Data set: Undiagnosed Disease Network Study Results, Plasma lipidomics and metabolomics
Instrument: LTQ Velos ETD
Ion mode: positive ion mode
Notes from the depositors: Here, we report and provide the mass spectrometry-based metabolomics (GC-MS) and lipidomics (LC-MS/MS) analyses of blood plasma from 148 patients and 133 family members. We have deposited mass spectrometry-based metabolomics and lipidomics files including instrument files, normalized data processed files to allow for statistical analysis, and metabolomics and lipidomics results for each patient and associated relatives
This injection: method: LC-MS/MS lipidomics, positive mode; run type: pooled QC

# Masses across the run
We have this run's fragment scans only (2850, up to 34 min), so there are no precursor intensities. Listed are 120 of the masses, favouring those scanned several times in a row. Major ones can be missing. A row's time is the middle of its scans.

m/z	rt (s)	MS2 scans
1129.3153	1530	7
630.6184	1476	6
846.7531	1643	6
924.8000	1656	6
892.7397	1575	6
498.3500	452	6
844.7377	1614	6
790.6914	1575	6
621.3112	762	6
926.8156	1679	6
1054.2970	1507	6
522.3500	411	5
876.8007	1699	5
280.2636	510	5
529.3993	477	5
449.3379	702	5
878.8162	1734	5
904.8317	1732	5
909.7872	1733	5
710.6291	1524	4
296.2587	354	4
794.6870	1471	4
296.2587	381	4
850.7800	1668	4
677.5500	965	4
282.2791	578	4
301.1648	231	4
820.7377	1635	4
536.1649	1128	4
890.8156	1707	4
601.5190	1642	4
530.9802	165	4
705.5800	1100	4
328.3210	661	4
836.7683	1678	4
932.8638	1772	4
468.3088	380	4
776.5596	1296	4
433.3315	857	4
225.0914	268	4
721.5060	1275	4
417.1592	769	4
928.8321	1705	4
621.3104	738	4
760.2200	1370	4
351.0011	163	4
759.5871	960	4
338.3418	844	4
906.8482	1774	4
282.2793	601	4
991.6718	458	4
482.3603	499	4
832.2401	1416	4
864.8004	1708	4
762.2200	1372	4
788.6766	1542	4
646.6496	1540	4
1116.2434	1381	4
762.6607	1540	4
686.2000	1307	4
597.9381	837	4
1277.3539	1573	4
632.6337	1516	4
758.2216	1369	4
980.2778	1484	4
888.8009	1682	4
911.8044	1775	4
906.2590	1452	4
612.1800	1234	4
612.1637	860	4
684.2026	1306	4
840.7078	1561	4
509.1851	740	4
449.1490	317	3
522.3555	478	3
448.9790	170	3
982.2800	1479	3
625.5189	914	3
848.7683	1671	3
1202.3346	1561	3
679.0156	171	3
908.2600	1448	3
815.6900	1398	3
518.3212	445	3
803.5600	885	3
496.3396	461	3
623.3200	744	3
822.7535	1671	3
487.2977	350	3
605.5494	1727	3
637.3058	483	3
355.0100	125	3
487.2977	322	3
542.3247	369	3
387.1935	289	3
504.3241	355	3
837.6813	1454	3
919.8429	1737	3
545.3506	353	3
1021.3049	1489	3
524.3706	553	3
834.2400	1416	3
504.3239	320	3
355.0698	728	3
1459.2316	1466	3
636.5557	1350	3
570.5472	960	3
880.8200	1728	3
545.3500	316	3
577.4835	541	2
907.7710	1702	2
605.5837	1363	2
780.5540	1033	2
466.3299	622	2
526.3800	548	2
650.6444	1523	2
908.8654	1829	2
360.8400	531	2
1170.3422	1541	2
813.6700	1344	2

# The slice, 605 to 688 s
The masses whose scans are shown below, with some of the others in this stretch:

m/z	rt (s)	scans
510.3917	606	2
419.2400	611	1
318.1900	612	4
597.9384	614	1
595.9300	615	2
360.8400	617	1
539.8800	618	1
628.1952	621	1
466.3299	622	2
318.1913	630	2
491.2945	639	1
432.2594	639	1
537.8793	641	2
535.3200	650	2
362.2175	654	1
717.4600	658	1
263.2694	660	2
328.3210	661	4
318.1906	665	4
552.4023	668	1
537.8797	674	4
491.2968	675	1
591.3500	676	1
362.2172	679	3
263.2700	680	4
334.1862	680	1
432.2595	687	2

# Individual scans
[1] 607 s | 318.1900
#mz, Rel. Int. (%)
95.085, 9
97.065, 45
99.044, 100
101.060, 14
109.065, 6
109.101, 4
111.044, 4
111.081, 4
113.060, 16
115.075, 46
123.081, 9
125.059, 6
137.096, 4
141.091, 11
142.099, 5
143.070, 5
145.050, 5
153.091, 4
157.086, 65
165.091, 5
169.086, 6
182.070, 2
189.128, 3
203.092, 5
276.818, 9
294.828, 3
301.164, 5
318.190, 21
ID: Ion C15H28NO6+, likely [M+NH4]+ of C15H24O6; structure open. (p = 0.93).
Peak formulas, by exact mass: m/z 95.085 C7H11+; m/z 97.065 C6H9O+; m/z 99.044 C5H7O2+; m/z 101.060 C5H9O2+; m/z 109.065 C7H9O+; m/z 109.101 C8H13+; m/z 111.044 C6H7O2+; m/z 113.060 C6H9O2+; m/z 115.075 C6H11O2+; m/z 123.081 C8H11O+; m/z 125.059 C7H9O2+; m/z 137.096 C9H13O+; m/z 141.091 C8H13O2+; m/z 143.070 C7H11O3+; m/z 145.050 C6H9O4+; m/z 157.086 C8H13O3+; m/z 165.091 C10H13O2+; m/z 169.086 C9H13O3+; m/z 203.092 C9H15O5+; m/z 301.164 C15H25O6+ (loss of NH3); m/z 318.190 C15H28NO6+ precursor

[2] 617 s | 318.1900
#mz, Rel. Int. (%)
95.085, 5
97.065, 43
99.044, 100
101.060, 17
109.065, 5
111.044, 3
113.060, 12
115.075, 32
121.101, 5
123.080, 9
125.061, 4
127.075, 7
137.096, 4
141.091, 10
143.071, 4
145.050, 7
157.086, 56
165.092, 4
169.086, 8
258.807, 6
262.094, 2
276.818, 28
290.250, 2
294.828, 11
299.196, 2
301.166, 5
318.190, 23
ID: Ion C15H28NO6+, likely [M+NH4]+ of C15H24O6; structure open. (p = 0.92).
Peak formulas, by exact mass: m/z 95.085 C7H11+; m/z 97.065 C6H9O+; m/z 99.044 C5H7O2+; m/z 101.060 C5H9O2+; m/z 109.065 C7H9O+; m/z 113.060 C6H9O2+; m/z 115.075 C6H11O2+; m/z 121.101 C9H13+; m/z 123.080 C8H11O+; m/z 127.075 C7H11O2+; m/z 141.091 C8H13O2+; m/z 145.050 C6H9O4+; m/z 157.086 C8H13O3+; m/z 165.092 C10H13O2+; m/z 169.086 C9H13O3+; m/z 318.190 C15H28NO6+ precursor

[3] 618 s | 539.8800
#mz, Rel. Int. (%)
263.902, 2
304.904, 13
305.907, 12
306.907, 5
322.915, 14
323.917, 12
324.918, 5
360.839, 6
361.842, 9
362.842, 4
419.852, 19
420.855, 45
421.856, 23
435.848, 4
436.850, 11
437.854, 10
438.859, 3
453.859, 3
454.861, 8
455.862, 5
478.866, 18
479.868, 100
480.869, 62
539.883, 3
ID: Reads as inorganic or metal-containing ion. (p = 0.80)

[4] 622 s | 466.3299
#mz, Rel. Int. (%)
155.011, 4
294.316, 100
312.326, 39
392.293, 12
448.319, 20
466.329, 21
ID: Ion C23H49NO6P+, likely [M+H]+ of C23H48NO6P; structure open. (p = 0.98). Likely class: Glycerophospholipids.
Peak formulas, by exact mass: m/z 294.316 C20H40N+; m/z 312.326 C20H42NO+; m/z 392.293 C20H43NO4P+ (loss of C3H6O2); m/z 448.319 C23H47NO5P+ (loss of H2O); m/z 466.329 C23H49NO6P+ precursor

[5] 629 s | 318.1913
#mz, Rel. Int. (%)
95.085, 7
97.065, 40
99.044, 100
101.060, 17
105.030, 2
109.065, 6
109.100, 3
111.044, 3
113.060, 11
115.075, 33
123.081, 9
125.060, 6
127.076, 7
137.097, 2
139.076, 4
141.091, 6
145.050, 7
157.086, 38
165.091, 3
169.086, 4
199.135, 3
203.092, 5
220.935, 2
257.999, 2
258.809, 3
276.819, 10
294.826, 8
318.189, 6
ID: Ion C15H28NO6+, likely [M+NH4]+ of C15H24O6; structure open. (p = 0.93).
Peak formulas, by exact mass: m/z 95.085 C7H11+; m/z 97.065 C6H9O+; m/z 99.044 C5H7O2+; m/z 101.060 C5H9O2+; m/z 109.065 C7H9O+; m/z 113.060 C6H9O2+; m/z 115.075 C6H11O2+; m/z 123.081 C8H11O+; m/z 125.060 C7H9O2+; m/z 127.076 C7H11O2+; m/z 141.091 C8H13O2+; m/z 145.050 C6H9O4+; m/z 157.086 C8H13O3+; m/z 169.086 C9H13O3+; m/z 203.092 C9H15O5+; m/z 318.189 C15H28NO6+ precursor

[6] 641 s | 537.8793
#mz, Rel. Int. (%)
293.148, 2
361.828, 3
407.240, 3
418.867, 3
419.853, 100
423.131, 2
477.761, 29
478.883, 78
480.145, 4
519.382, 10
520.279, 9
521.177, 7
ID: Reads as inorganic or metal-containing ion. A better scan would help confirm this. (p = 0.78)

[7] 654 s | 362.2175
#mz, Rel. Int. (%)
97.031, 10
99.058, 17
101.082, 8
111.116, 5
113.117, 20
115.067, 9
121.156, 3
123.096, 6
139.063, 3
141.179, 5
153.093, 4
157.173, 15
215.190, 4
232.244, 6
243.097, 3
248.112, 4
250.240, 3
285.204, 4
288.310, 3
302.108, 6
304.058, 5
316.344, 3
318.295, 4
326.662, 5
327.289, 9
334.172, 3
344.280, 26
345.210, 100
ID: Ion formula C17H32NO7+; adduct and structure open. A better scan would help confirm this.

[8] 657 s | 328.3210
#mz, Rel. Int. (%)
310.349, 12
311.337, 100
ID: Ion formula C20H42NO2+; adduct and structure open. A better scan would help confirm this. Much of the strong signal is not assigned to this ion.

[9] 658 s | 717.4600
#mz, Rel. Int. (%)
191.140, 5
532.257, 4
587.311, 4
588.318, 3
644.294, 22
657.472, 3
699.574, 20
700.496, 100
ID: Tentative composition C42H61N4O6+. A better scan would help confirm this. Much of the strong signal is not assigned to this ion.

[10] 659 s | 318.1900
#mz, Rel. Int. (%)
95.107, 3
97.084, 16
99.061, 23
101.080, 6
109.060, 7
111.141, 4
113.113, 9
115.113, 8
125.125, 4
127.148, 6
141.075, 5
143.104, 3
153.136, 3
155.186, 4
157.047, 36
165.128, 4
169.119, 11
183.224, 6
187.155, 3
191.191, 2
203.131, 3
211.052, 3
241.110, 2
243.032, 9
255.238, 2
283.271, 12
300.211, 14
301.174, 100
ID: Ion formula C15H28NO6+; adduct and structure open. A better scan would help confirm this. Much of the strong signal is not assigned to this ion.

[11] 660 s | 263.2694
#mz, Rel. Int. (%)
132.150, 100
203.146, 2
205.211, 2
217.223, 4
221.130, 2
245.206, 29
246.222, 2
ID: Tentative composition C14H35N2O2+. A better scan would help confirm this. Much of the strong signal is not assigned to this ion.

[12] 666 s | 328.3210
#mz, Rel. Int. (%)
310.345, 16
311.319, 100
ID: Ion formula C20H42NO2+; adduct and structure open. (p = 0.95)

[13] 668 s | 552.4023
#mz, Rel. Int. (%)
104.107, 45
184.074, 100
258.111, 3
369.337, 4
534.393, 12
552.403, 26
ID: lysophosphatidylcholine; LPC 20:0; C28H58NO7P; [M+H]+.
Peak formulas, by exact mass: m/z 104.107 C5H14NO+; m/z 184.074 C5H15NO4P+; m/z 534.393 C28H57NO6P+ (loss of H2O); m/z 552.403 C28H59NO7P+ precursor

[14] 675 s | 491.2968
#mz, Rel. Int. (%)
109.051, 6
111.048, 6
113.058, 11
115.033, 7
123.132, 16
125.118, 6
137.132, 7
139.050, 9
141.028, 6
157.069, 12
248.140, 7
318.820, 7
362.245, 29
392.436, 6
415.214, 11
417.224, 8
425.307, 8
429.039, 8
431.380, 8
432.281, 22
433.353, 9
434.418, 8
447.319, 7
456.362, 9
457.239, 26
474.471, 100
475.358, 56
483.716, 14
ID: By mass alone: 139.050 C6H7N2O2+, 137.132 C10H17+, 109.051 C4H5N4+.

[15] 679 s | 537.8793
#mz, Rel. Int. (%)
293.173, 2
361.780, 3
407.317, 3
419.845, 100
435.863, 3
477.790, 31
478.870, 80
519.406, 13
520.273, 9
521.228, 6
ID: Reads as inorganic or metal-containing ion. A better scan would help confirm this. (p = 0.78)

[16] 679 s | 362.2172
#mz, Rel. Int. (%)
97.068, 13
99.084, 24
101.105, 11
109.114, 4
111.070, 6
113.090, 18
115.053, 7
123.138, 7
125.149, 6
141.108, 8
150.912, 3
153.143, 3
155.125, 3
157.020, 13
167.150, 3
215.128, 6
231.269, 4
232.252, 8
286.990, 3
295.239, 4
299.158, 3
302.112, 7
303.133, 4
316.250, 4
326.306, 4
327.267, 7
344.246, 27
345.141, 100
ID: Ion formula C17H32NO7+; adduct and structure open. A better scan would help confirm this.

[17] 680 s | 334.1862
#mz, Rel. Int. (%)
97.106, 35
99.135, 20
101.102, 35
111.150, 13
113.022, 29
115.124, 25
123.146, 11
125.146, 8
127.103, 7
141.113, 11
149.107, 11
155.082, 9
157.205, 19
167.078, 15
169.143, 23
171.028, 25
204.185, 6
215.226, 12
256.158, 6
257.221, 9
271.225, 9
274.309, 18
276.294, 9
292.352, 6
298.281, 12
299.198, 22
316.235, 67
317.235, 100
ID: Tentative composition C15H28NO7+. A better scan would help confirm this.

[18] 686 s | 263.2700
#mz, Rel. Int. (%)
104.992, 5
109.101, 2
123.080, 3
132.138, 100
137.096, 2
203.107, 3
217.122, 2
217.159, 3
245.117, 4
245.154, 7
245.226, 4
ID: Tentative composition C14H35N2O2+. (p = 0.74).
Peak formulas, by exact mass: m/z 132.138 C7H18NO+

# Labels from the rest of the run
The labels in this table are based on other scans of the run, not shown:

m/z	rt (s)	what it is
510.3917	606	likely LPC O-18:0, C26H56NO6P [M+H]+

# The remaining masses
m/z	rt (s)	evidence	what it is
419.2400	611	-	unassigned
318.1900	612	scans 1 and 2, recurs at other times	probably C15H24O6 [M+NH4]+ (perhaps background, or a peak's tail)
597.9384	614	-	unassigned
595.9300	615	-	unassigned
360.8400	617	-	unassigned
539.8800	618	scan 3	probably an inorganic or metal-containing ion
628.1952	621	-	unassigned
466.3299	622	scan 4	probably C23H48NO6P [M+H]+
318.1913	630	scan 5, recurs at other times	probably C15H24O6 [M+NH4]+ (perhaps background, or a peak's tail)
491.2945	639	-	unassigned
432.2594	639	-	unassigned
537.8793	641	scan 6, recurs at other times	probably an inorganic or metal-containing ion (perhaps background, or a peak's tail)
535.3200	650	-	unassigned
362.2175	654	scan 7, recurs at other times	probably C17H32NO7+ (perhaps background, or a peak's tail)
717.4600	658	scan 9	tentatively C42H61N4O6+ (the spectrum may be mixed)
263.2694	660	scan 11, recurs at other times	tentatively C14H35N2O2+ (the spectrum may be mixed) (perhaps background, or a peak's tail)
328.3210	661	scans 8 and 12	probably C20H42NO2+ (the spectrum may be mixed)
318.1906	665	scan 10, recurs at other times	probably C15H28NO6+ (the spectrum may be mixed) (perhaps background, or a peak's tail)
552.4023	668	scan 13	LPC 20:0, C28H58NO7P [M+H]+
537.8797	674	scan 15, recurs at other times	probably an inorganic or metal-containing ion (perhaps background, or a peak's tail)
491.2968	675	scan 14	unassigned
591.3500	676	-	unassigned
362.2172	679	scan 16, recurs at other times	probably C17H32NO7+ (perhaps background, or a peak's tail)
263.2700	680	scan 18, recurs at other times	tentatively C14H35N2O2+ (perhaps background, or a peak's tail)
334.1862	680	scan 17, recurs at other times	tentatively C15H28NO7+ (perhaps background, or a peak's tail)
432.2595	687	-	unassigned